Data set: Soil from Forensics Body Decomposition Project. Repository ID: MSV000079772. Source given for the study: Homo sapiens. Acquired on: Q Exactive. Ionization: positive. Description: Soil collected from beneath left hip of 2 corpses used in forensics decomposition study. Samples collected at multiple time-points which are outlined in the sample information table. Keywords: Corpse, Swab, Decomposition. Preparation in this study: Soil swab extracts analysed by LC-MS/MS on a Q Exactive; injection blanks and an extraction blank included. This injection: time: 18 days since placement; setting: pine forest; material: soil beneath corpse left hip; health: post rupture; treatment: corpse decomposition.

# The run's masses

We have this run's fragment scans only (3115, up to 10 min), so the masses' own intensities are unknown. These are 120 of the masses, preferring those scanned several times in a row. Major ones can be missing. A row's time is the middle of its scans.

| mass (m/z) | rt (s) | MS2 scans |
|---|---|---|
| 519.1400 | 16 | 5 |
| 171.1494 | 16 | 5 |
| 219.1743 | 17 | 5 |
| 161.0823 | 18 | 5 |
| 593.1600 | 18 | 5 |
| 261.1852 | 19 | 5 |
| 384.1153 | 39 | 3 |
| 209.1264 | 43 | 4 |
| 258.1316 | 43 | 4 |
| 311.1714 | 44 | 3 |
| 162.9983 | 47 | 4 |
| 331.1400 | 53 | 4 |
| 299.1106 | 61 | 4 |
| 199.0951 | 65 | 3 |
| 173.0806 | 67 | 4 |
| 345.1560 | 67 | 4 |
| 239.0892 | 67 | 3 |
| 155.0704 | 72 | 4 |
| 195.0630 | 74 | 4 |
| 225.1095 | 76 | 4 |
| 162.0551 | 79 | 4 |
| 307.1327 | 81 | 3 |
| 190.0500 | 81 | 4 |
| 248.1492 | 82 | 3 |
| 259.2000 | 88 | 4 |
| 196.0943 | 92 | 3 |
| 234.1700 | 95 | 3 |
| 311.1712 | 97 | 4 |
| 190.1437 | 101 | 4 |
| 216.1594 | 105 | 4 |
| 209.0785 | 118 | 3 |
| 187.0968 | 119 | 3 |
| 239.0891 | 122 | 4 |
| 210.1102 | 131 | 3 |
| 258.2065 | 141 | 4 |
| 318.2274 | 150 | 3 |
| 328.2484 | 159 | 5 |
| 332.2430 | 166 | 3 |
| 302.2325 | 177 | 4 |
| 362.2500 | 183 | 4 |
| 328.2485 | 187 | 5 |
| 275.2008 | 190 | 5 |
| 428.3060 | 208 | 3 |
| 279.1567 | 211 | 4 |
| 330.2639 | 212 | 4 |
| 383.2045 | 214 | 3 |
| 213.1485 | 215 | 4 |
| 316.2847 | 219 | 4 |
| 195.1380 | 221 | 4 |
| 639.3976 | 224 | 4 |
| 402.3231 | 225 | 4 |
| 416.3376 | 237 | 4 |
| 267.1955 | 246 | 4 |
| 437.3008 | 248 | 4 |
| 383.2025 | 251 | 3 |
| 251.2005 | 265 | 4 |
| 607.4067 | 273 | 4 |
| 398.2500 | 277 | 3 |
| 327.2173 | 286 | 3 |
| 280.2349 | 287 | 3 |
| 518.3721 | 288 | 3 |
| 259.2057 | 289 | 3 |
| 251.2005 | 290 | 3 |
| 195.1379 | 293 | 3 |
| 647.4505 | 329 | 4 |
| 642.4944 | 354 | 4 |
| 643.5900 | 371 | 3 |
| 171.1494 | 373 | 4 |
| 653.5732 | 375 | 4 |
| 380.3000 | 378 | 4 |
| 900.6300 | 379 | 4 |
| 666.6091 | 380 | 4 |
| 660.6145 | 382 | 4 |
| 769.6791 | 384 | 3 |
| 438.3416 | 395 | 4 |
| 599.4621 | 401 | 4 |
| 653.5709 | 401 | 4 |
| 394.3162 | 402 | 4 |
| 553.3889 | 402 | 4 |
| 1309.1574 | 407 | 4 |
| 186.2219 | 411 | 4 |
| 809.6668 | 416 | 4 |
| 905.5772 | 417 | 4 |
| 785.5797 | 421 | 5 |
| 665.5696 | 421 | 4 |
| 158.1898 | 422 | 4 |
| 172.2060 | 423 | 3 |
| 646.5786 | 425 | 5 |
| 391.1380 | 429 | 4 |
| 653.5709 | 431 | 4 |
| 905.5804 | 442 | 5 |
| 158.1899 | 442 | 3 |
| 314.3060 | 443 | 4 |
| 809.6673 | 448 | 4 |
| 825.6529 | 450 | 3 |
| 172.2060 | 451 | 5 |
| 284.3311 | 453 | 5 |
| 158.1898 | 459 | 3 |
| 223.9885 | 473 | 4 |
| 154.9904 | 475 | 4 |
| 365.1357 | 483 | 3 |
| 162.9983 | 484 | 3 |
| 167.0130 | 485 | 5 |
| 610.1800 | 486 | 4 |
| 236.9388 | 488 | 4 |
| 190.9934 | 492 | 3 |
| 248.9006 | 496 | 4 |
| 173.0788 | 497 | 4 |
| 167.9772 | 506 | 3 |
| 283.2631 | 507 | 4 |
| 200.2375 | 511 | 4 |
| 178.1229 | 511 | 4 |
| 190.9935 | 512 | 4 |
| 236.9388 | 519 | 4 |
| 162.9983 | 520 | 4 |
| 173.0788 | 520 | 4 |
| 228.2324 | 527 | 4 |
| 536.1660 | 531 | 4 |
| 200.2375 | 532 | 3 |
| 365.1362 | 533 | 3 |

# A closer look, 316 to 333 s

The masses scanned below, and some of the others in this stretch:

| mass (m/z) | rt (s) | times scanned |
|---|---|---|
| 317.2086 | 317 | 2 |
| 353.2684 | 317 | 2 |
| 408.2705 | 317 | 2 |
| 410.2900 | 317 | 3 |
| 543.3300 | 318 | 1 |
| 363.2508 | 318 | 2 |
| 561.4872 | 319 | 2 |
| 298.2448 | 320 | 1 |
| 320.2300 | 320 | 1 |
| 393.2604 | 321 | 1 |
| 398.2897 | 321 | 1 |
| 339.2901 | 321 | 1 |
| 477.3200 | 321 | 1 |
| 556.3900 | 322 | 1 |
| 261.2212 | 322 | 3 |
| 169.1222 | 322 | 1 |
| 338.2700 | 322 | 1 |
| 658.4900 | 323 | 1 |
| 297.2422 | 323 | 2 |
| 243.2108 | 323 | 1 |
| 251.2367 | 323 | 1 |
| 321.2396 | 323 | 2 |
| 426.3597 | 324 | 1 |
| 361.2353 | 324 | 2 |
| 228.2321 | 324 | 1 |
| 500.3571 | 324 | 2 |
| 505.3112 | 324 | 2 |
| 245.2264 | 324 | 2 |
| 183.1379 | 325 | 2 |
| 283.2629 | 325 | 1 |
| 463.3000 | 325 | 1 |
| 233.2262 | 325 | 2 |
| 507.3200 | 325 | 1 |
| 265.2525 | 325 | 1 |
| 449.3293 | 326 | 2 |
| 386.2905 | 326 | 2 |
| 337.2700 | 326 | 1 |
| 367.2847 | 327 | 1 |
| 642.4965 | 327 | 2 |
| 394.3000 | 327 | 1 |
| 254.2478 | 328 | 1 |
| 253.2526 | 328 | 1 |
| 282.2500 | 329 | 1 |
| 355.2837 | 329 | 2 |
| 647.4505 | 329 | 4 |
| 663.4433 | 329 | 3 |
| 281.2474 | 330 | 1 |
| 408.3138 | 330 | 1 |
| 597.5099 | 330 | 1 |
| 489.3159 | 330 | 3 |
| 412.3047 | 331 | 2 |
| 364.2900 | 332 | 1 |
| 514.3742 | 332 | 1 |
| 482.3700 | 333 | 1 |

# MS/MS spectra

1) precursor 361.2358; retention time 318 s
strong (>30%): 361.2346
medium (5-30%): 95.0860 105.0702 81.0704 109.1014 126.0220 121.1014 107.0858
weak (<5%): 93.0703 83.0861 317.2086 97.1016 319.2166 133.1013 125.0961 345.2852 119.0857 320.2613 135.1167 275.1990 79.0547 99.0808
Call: Best ion formula, uncertain: C20H34NaO4+. This scan alone may not settle the call. (p = 0.76).
Assigned peaks:
  361.2346 precursor
  317.2086 C18H30NaO3+ (loss of C2H4O)
  275.1990 C16H28NaO2+ (loss of C4H6O2)
  119.0857 C9H11+
  109.1014 C8H13+
  107.0858 C8H11+
  105.0702 C8H9+
  99.0808 C6H11O+
  97.1016 C7H13+
  95.0860 C7H11+
  93.0703 C7H9+
  83.0861 C6H11+
  81.0704 C6H9+
  79.0547 C6H7+

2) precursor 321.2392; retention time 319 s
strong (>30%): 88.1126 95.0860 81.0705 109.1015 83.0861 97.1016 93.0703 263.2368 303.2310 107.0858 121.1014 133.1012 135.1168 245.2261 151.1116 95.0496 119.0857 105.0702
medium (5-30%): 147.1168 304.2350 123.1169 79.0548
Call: Fragments with one fitting formula: 123.1169 C9H15+, 119.0857 C9H11+, 109.1015 C8H13+, 107.0858 C8H11+, 105.0702 C8H9+, 97.1016 C7H13+, 95.0860 C7H11+, 95.0496 C6H7O+, 93.0703 C7H9+, 88.1126 C5H14N+, 83.0861 C6H11+, 81.0705 C6H9+, 79.0548 C6H7+. Candidate ion formulas, none certain: C15H33N2O5+ 0.09.

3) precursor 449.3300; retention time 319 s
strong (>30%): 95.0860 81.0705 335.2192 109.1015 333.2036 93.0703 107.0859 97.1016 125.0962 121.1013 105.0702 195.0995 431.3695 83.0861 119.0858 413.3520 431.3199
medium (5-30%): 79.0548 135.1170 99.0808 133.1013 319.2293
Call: Precursor loses H2O to 431.3199. Fragments with one fitting formula: 119.0858 C9H11+, 109.1015 C8H13+, 107.0859 C8H11+, 105.0702 C8H9+, 99.0808 C6H11O+, 97.1016 C7H13+, 95.0860 C7H11+, 93.0703 C7H9+, 83.0861 C6H11+, 81.0705 C6H9+, 79.0548 C6H7+.

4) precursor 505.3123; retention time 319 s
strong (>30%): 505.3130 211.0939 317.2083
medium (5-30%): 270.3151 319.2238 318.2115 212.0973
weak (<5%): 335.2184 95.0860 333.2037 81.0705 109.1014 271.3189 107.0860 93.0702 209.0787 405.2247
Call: Ion C27H46NaO7+, likely [M+Na]+ of C27H46O7; structure open. (p = 0.74).
Assigned peaks:
  505.3130 precursor
  333.2037 C18H30NaO4+
  319.2238 C18H32NaO3+
  317.2083 C18H30NaO3+
  211.0939 C9H16NaO4+
  95.0860 C7H11+
  81.0705 C6H9+

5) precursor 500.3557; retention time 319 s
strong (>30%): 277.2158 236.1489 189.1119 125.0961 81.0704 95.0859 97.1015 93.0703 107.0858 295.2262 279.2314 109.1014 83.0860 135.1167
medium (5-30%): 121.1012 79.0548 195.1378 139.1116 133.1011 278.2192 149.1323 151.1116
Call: Appears at about the same time as scan 4, and together they fit one molecule, C27H46O7, as [M+Na]+ there and [M+NH4]+ here. That would make the ion C27H50NO7+.
Assigned peaks:
  295.2262 C18H31O3+
  279.2314 C18H31O2+
  277.2158 C18H29O2+
  236.1489 C10H22NO5+
  195.1378 C12H19O2+
  189.1119 C9H17O4+
  151.1116 C10H15O+
  149.1323 C11H17+
  139.1116 C9H15O+
  109.1014 C8H13+
  107.0858 C8H11+
  97.1015 C7H13+
  95.0859 C7H11+
  93.0703 C7H9+
  83.0860 C6H11+
  81.0704 C6H9+
  79.0548 C6H7+

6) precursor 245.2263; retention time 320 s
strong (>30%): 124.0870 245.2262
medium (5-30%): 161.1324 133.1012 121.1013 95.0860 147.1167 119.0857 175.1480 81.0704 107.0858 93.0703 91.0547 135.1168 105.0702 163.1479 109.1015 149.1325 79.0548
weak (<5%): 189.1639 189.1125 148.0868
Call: The ion is C18H29+.

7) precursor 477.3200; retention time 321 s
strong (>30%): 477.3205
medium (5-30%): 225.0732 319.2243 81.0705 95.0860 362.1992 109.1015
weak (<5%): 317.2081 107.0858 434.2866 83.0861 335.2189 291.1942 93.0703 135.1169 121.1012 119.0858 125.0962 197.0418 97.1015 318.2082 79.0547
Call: Fragments with one fitting formula: 119.0858 C9H11+, 109.1015 C8H13+, 107.0858 C8H11+, 97.1015 C7H13+, 95.0860 C7H11+, 93.0703 C7H9+, 83.0861 C6H11+, 81.0705 C6H9+, 79.0547 C6H7+.

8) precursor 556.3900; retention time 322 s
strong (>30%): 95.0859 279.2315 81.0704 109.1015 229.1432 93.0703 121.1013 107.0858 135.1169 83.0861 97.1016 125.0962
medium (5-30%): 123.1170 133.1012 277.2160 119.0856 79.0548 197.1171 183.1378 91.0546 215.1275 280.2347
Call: Fragments with one fitting formula: 123.1170 C9H15+, 119.0856 C9H11+, 109.1015 C8H13+, 107.0858 C8H11+, 97.1016 C7H13+, 95.0859 C7H11+, 93.0703 C7H9+, 91.0546 C7H7+, 83.0861 C6H11+, 81.0704 C6H9+, 79.0548 C6H7+. Possible markers: 91.0546 (benzyl or tropylium).

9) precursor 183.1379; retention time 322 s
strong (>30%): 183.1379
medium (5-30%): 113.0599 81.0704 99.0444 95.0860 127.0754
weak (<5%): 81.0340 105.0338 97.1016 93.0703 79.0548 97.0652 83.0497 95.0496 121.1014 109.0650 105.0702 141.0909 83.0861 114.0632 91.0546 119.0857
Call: The ion is C11H19O2+. May be an in-source fragment. (p = 1.00).
Assigned peaks:
  183.1379 precursor
  141.0909 C8H13O2+ (loss of C3H6)
  127.0754 C7H11O2+ (loss of C4H8)
  119.0857 C9H11+
  113.0599 C6H9O2+ (loss of C5H10)
  109.0650 C7H9O+ (loss of C4H10O)
  105.0702 C8H9+
  99.0444 C5H7O2+ (loss of C6H12)
  97.1016 C7H13+ (loss of C4H6O2)
  97.0652 C6H9O+ (loss of C5H10O)
  95.0860 C7H11+ (loss of C4H8O2)
  95.0496 C6H7O+ (loss of C5H12O)
  93.0703 C7H9+ (loss of C4H10O2)
  91.0546 C7H7+
  83.0861 C6H11+
  83.0497 C5H7O+
  81.0704 C6H9+
  81.0340 C5H5O+
  79.0548 C6H7+

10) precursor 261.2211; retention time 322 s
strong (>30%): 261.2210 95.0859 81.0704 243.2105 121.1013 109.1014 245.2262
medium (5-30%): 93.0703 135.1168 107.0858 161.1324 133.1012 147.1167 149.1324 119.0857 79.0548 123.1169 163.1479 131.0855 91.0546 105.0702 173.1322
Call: The ion is C18H29O+. (p = 1.00). Likely class: Fatty Acyls.
Assigned peaks:
  261.2210 precursor
  243.2105 C18H27+ (loss of H2O)
  173.1322 C13H17+ (loss of C5H12O)
  163.1479 C12H19+ (loss of C6H10O)
  161.1324 C12H17+
  149.1324 C11H17+
  147.1167 C11H15+
  131.0855 C10H11+
  123.1169 C9H15+
  119.0857 C9H11+
  109.1014 C8H13+
  107.0858 C8H11+
  105.0702 C8H9+
  95.0859 C7H11+
  93.0703 C7H9+
  91.0546 C7H7+
  81.0704 C6H9+
  79.0548 C6H7+

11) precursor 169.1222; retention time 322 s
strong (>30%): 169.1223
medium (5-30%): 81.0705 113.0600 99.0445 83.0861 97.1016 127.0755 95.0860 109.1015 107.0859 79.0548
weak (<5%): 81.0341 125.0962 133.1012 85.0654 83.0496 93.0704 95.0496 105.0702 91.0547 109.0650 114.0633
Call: The ion is C10H17O2+. (p = 1.00).
Assigned peaks:
  169.1223 precursor
  127.0755 C7H11O2+ (loss of C3H6)
  113.0600 C6H9O2+ (loss of C4H8)
  109.1015 C8H13+ (loss of C2H4O2)
  109.0650 C7H9O+ (loss of C3H8O)
  107.0859 C8H11+ (loss of C2H6O2)
  105.0702 C8H9+
  99.0445 C5H7O2+ (loss of C5H10)
  97.1016 C7H13+ (loss of C3H4O2)
  95.0860 C7H11+ (loss of C3H6O2)
  95.0496 C6H7O+ (loss of C4H10O)
  93.0704 C7H9+ (loss of C3H8O2)
  91.0547 C7H7+
  85.0654 C5H9O+ (loss of C5H8O)
  83.0861 C6H11+ (loss of C4H6O2)
  83.0496 C5H7O+ (loss of C5H10O)
  81.0705 C6H9+ (loss of C4H8O2)
  81.0341 C5H5O+ (loss of C5H12O)
  79.0548 C6H7+ (loss of C4H10O2)

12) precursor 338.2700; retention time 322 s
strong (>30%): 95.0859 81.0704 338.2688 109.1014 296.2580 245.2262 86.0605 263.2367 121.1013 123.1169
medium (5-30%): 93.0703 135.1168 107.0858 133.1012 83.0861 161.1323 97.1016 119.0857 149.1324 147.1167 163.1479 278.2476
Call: The ion is C20H36NO3+. (p = 0.99).
Assigned peaks:
  338.2688 precursor
  296.2580 C18H34NO2+ (loss of C2H2O)
  278.2476 C18H32NO+ (loss of C2H4O2)
  263.2367 C18H31O+ (loss of C2H5NO2)
  245.2262 C18H29+ (loss of C2H7NO3)
  163.1479 C12H19+
  161.1323 C12H17+
  149.1324 C11H17+
  147.1167 C11H15+
  123.1169 C9H15+
  119.0857 C9H11+
  109.1014 C8H13+
  107.0858 C8H11+
  97.1016 C7H13+
  95.0859 C7H11+
  93.0703 C7H9+
  86.0605 C4H8NO+
  83.0861 C6H11+
  81.0704 C6H9+

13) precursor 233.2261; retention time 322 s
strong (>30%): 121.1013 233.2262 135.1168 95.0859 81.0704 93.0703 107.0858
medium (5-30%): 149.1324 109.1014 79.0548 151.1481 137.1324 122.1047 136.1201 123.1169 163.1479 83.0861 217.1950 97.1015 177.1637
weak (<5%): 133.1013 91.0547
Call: The ion is C17H29+. (p = 1.00).
Assigned peaks:
  233.2262 precursor
  217.1950 C16H25+ (loss of CH4)
  177.1637 C13H21+ (loss of C4H8)
  163.1479 C12H19+ (loss of C5H10)
  151.1481 C11H19+ (loss of C6H10)
  149.1324 C11H17+ (loss of C6H12)
  137.1324 C10H17+ (loss of C7H12)
  123.1169 C9H15+
  109.1014 C8H13+
  107.0858 C8H11+
  97.1015 C7H13+
  95.0859 C7H11+
  93.0703 C7H9+
  91.0547 C7H7+
  83.0861 C6H11+
  81.0704 C6H9+
  79.0548 C6H7+

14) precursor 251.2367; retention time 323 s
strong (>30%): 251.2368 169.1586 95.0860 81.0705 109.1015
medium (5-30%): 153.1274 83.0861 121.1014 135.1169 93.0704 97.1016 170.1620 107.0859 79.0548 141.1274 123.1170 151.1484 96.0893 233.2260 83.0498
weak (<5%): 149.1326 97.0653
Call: The ion is C17H31O+. (p = 0.99).
Assigned peaks:
  251.2368 precursor
  233.2260 C17H29+ (loss of H2O)
  169.1586 C11H21O+ (loss of C6H10)
  153.1274 C10H17O+ (loss of C7H14)
  151.1484 C11H19+
  149.1326 C11H17+
  141.1274 C9H17O+
  123.1170 C9H15+
  109.1015 C8H13+
  107.0859 C8H11+
  97.1016 C7H13+
  97.0653 C6H9O+
  95.0860 C7H11+
  93.0704 C7H9+
  83.0861 C6H11+
  83.0498 C5H7O+
  81.0705 C6H9+
  79.0548 C6H7+

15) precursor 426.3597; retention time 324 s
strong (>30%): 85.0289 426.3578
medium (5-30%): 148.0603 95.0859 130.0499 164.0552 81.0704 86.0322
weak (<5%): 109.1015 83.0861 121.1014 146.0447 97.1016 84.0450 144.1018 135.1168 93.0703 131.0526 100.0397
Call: Level 3: CAR 18:1 | C25H47NO4 | [M+H]+.
Assigned peaks:
  426.3578 precursor
  148.0603 C5H10NO4+
  130.0499 C5H8NO3+
  109.1015 C8H13+
  95.0859 C7H11+
  85.0289 C4H5O2+
  83.0861 C6H11+
  81.0704 C6H9+

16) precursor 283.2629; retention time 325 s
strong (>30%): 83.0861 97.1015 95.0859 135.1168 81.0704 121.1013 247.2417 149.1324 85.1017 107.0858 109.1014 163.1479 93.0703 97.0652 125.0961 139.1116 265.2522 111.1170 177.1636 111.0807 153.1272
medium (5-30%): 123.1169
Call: The ion is C18H35O2+. (p = 1.00).
Assigned peaks:
  265.2522 C18H33O+ (loss of H2O)
  247.2417 C18H31+ (loss of 2 H2O)
  153.1272 C10H17O+
  149.1324 C11H17+
  139.1116 C9H15O+
  123.1169 C9H15+
  111.1170 C8H15+
  111.0807 C7H11O+
  109.1014 C8H13+
  107.0858 C8H11+
  97.1015 C7H13+
  97.0652 C6H9O+
  95.0859 C7H11+
  93.0703 C7H9+
  85.1017 C6H13+
  83.0861 C6H11+
  81.0704 C6H9+

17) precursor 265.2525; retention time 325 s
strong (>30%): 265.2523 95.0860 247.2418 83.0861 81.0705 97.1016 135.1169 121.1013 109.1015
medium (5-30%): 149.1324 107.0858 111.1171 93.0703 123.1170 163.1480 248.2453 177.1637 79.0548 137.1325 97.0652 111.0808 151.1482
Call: The ion is C18H33O+. (p = 1.00).
Assigned peaks:
  265.2523 precursor
  247.2418 C18H31+ (loss of H2O)
  177.1637 C13H21+ (loss of C5H12O)
  163.1480 C12H19+
  151.1482 C11H19+
  149.1324 C11H17+
  137.1325 C10H17+
  123.1170 C9H15+
  111.1171 C8H15+
  111.0808 C7H11O+
  109.1015 C8H13+
  107.0858 C8H11+
  97.1016 C7H13+
  97.0652 C6H9O+
  95.0860 C7H11+
  93.0703 C7H9+
  83.0861 C6H11+
  81.0705 C6H9+
  79.0548 C6H7+

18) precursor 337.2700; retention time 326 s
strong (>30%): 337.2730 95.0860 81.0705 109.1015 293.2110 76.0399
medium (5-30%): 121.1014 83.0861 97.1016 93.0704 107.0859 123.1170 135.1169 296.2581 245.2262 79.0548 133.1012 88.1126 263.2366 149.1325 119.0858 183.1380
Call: Fragments with one fitting formula: 123.1170 C9H15+, 119.0858 C9H11+, 109.1015 C8H13+, 107.0859 C8H11+, 97.1016 C7H13+, 95.0860 C7H11+, 93.0704 C7H9+, 88.1126 C5H14N+, 83.0861 C6H11+, 81.0705 C6H9+, 79.0548 C6H7+, 76.0399 C2H6NO2+.

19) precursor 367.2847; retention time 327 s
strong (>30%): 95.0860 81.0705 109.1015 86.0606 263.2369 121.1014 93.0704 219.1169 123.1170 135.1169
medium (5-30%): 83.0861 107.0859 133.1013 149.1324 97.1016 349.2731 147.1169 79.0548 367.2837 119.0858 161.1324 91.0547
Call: The ion is C22H39O4+. (p = 0.97). Likely class: Fatty Acyls.
Assigned peaks:
  367.2837 precursor
  349.2731 C22H37O3+ (loss of H2O)
  263.2369 C18H31O+
  161.1324 C12H17+
  149.1324 C11H17+
  147.1169 C11H15+
  123.1170 C9H15+
  119.0858 C9H11+
  109.1015 C8H13+
  107.0859 C8H11+
  97.1016 C7H13+
  95.0860 C7H11+
  93.0704 C7H9+
  91.0547 C7H7+
  83.0861 C6H11+
  81.0705 C6H9+
  79.0548 C6H7+

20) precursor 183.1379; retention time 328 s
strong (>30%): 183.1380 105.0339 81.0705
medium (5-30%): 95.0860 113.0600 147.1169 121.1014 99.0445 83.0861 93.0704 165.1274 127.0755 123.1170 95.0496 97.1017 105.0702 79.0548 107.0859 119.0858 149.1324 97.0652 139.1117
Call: The ion is C11H19O2+. May be an in-source fragment. (p = 1.00).
Assigned peaks:
  183.1380 precursor
  165.1274 C11H17O+ (loss of H2O)
  147.1169 C11H15+ (loss of 2 H2O)
  139.1117 C9H15O+ (loss of C2H4O)
  127.0755 C7H11O2+ (loss of C4H8)
  123.1170 C9H15+ (loss of C2H4O2)
  119.0858 C9H11+
  113.0600 C6H9O2+ (loss of C5H10)
  107.0859 C8H11+ (loss of C3H8O2)
  105.0702 C8H9+
  99.0445 C5H7O2+ (loss of C6H12)
  97.1017 C7H13+ (loss of C4H6O2)
  97.0652 C6H9O+ (loss of C5H10O)
  95.0860 C7H11+ (loss of C4H8O2)
  95.0496 C6H7O+ (loss of C5H12O)
  93.0704 C7H9+ (loss of C4H10O2)
  83.0861 C6H11+
  81.0705 C6H9+
  79.0548 C6H7+

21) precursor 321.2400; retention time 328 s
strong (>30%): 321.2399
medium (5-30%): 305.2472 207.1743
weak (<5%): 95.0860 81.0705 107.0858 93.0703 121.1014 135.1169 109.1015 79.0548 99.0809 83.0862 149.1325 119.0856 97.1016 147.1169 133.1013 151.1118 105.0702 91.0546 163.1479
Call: Best ion formula, uncertain: C18H34NaO3+. (p = 0.89).
Assigned peaks:
  321.2399 precursor
  207.1743 C14H23O+
  163.1479 C12H19+
  151.1118 C10H15O+
  149.1325 C11H17+
  147.1169 C11H15+
  119.0856 C9H11+
  109.1015 C8H13+
  107.0858 C8H11+
  105.0702 C8H9+
  99.0809 C6H11O+
  97.1016 C7H13+
  95.0860 C7H11+
  93.0703 C7H9+
  91.0546 C7H7+
  83.0862 C6H11+
  81.0705 C6H9+
  79.0548 C6H7+

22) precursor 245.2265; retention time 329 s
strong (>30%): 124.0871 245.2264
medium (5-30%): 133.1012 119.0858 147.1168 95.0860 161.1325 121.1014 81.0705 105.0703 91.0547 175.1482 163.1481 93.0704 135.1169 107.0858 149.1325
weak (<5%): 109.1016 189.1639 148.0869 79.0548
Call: The ion is C18H29+. Much of the strong signal is not assigned to this ion.

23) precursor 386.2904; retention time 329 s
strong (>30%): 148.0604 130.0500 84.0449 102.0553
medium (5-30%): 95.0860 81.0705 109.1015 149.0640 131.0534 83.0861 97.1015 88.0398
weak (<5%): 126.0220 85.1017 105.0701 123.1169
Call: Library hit: CCCCCCCCCCCCCCCC(=O)NC(CCC(=O)O)C(=O)O; C21H39NO5; [M+H]+. Branching and double-bond position are not determined by this spectrum.
Assigned peaks:
  148.0604 C5H10NO4+
  130.0500 C5H8NO3+
  123.1169 C9H15+
  109.1015 C8H13+
  102.0553 C4H8NO2+
  97.1015 C7H13+
  95.0860 C7H11+
  85.1017 C6H13+
  84.0449 C4H6NO+
  83.0861 C6H11+
  81.0705 C6H9+

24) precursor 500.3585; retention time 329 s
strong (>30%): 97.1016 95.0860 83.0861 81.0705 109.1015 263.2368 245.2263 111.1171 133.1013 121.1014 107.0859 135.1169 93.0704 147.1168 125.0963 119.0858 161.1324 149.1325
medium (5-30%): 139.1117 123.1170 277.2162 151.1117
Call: Comes out with scan 4, and the two masses fit one molecule, C27H46O7, as [M+Na]+ there and [M+NH4]+ here. That would make the ion C27H50NO7+.
Assigned peaks:
  277.2162 C18H29O2+
  263.2368 C18H31O+
  245.2263 C18H29+
  161.1324 C12H17+
  151.1117 C10H15O+
  149.1325 C11H17+
  147.1168 C11H15+
  139.1117 C9H15O+
  123.1170 C9H15+
  119.0858 C9H11+
  111.1171 C8H15+
  109.1015 C8H13+
  107.0859 C8H11+
  97.1016 C7H13+
  95.0860 C7H11+
  93.0704 C7H9+
  83.0861 C6H11+
  81.0705 C6H9+

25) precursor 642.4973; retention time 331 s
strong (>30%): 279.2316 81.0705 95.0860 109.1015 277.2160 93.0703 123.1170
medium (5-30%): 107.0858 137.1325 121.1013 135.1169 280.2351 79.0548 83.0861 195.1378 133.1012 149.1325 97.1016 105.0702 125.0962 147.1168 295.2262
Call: Ion C36H68NO8+, likely [M+NH4]+ of C36H64O8; structure open. (p = 0.79).
Assigned peaks:
  295.2262 C18H31O3+
  279.2316 C18H31O2+
  277.2160 C18H29O2+
  195.1378 C12H19O2+
  149.1325 C11H17+
  147.1168 C11H15+
  137.1325 C10H17+
  123.1170 C9H15+
  109.1015 C8H13+
  107.0858 C8H11+
  105.0702 C8H9+
  97.1016 C7H13+
  95.0860 C7H11+
  93.0703 C7H9+
  83.0861 C6H11+
  81.0705 C6H9+
  79.0548 C6H7+

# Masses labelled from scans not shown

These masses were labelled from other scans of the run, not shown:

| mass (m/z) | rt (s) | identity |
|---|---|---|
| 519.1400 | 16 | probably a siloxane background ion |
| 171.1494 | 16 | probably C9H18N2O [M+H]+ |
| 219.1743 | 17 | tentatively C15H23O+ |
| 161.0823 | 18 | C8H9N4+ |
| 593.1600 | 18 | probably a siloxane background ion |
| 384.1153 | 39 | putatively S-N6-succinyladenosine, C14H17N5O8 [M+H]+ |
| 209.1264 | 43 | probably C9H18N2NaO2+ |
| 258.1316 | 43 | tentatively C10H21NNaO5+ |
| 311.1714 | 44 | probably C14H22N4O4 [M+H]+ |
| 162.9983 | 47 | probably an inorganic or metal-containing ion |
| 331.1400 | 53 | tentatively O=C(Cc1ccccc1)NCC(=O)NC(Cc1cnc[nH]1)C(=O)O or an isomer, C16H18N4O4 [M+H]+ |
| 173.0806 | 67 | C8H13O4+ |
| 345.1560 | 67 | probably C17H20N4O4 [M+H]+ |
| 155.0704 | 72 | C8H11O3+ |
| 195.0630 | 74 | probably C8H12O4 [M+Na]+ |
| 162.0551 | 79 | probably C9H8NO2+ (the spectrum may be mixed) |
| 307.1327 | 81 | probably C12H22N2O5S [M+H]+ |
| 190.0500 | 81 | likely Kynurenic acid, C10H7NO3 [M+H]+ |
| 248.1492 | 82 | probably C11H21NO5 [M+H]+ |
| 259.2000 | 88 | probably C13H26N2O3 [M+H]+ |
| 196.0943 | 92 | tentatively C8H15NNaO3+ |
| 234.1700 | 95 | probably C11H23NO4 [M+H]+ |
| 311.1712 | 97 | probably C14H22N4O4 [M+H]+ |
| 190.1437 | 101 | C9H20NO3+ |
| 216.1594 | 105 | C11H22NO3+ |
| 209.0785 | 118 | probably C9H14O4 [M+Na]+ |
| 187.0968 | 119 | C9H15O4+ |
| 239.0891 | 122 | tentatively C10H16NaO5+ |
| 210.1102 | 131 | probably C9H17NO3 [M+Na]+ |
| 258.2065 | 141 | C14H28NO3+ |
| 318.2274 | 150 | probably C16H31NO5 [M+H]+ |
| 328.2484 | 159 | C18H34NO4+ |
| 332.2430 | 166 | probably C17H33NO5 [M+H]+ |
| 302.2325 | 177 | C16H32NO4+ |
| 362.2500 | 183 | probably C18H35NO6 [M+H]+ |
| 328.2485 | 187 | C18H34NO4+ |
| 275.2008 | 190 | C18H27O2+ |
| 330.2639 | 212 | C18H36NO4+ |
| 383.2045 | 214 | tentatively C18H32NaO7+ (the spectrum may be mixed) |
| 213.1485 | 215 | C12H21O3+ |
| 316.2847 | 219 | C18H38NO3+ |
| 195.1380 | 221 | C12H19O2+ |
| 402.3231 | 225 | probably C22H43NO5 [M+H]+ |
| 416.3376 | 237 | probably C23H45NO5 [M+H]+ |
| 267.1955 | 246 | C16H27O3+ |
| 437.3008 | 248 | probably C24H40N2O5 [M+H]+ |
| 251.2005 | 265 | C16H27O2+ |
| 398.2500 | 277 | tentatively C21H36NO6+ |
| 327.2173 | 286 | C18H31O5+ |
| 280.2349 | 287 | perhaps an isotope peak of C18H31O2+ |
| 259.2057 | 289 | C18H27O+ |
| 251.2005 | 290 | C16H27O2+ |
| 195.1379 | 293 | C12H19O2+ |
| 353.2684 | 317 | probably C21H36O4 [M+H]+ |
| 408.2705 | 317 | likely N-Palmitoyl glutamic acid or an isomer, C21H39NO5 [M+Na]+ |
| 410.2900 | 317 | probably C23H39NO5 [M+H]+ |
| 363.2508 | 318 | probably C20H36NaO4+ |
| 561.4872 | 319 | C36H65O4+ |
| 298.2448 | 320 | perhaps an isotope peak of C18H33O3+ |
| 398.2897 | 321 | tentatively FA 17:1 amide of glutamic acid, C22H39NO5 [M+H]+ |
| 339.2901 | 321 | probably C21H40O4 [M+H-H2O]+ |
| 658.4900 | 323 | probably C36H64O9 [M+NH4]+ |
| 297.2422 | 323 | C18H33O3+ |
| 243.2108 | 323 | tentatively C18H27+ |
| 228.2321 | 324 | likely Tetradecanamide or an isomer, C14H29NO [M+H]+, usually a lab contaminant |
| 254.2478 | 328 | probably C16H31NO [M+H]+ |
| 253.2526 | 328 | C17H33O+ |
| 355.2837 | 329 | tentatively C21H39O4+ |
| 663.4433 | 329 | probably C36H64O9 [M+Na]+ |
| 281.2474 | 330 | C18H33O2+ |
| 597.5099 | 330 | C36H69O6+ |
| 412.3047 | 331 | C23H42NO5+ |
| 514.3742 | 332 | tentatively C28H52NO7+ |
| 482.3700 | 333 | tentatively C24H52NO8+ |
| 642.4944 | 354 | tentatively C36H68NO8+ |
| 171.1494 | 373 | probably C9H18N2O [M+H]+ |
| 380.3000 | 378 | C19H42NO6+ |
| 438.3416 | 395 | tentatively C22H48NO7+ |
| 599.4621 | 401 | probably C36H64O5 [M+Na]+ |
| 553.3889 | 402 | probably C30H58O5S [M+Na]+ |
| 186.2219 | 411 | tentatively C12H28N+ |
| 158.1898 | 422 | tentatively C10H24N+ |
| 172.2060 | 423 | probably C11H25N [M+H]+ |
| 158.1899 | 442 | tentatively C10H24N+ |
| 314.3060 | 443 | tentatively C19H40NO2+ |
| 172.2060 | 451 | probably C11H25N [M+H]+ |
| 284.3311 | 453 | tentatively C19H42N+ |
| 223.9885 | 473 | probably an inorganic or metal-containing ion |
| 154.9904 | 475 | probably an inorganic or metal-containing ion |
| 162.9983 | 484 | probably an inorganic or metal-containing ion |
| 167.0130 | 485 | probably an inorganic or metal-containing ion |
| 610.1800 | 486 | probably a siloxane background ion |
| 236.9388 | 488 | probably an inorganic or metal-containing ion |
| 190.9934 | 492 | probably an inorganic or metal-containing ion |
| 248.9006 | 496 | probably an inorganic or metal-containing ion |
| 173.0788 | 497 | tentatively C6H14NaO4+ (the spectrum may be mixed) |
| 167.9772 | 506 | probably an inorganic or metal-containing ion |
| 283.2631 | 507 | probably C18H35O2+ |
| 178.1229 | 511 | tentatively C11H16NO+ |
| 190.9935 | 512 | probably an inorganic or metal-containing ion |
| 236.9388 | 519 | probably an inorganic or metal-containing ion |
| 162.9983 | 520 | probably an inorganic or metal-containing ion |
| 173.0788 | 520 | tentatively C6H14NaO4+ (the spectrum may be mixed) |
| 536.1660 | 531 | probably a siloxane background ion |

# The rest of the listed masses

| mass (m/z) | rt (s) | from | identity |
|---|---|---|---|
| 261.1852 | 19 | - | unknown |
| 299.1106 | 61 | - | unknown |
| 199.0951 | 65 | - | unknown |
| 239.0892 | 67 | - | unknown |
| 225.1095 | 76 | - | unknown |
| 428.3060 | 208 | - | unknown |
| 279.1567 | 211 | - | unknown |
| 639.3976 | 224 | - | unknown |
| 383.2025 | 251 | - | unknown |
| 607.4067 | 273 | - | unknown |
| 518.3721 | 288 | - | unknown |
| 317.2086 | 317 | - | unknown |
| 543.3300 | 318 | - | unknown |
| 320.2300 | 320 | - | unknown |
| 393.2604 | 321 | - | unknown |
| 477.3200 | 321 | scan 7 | unknown |
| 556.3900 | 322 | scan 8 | unknown |
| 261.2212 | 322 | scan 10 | C18H29O+ |
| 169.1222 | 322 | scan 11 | C10H17O2+ |
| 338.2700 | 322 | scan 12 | C20H36NO3+ |
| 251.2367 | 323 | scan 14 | C17H31O+ |
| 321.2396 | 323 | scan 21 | tentatively C18H34NaO3+ |
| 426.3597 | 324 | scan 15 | CAR 18:1, C25H47NO4 [M+H]+ |
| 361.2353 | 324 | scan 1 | tentatively C20H34NaO4+ |
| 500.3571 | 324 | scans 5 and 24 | probably C27H46O7 [M+NH4]+ |
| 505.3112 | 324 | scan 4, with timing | probably [M+Na]+ of the molecule that gives 500.3571 (C27H46O7) |
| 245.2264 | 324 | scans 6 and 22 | probably C18H29+ |
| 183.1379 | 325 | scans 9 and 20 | C11H19O2+ |
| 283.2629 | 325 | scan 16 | C18H35O2+ |
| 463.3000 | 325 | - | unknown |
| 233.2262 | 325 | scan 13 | C17H29+ |
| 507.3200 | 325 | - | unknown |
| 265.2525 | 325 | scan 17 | C18H33O+ |
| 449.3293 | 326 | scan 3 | unknown |
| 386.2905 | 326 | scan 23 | putatively CCCCCCCCCCCCCCCC(=O)NC(CCC(=O)O)C(=O)O or an isomer, C21H39NO5 [M+H]+ |
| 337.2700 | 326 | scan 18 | unknown |
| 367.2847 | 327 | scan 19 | C22H39O4+ |
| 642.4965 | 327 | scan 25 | probably C36H64O8 [M+NH4]+ |
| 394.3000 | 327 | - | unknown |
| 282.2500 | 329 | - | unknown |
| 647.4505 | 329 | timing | probably [M+Na]+ of the molecule that gives 642.4965 (C36H64O8) |
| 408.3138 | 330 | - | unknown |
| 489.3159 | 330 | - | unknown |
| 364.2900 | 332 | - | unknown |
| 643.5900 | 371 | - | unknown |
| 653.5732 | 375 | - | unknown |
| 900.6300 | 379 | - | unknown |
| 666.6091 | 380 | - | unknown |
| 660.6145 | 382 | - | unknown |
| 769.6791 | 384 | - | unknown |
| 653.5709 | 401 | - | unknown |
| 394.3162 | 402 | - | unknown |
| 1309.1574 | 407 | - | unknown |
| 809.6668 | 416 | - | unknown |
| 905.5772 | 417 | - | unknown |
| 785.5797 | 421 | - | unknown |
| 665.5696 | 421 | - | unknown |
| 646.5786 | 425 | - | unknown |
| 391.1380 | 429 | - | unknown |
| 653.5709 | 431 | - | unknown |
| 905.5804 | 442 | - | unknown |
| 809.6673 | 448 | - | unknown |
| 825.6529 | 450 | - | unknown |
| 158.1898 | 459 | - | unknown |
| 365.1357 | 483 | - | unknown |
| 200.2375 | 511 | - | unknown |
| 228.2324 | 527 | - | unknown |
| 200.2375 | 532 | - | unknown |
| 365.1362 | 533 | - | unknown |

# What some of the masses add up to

- At 324 s, 2 masses probably come from one molecule, C27H46O7: 500.3571 [M+NH4]+ and 505.3112 [M+Na]+.
- At 327 s, 2 masses probably come from one molecule, C36H64O8: 642.4965 [M+NH4]+ and 647.4505 [M+Na]+.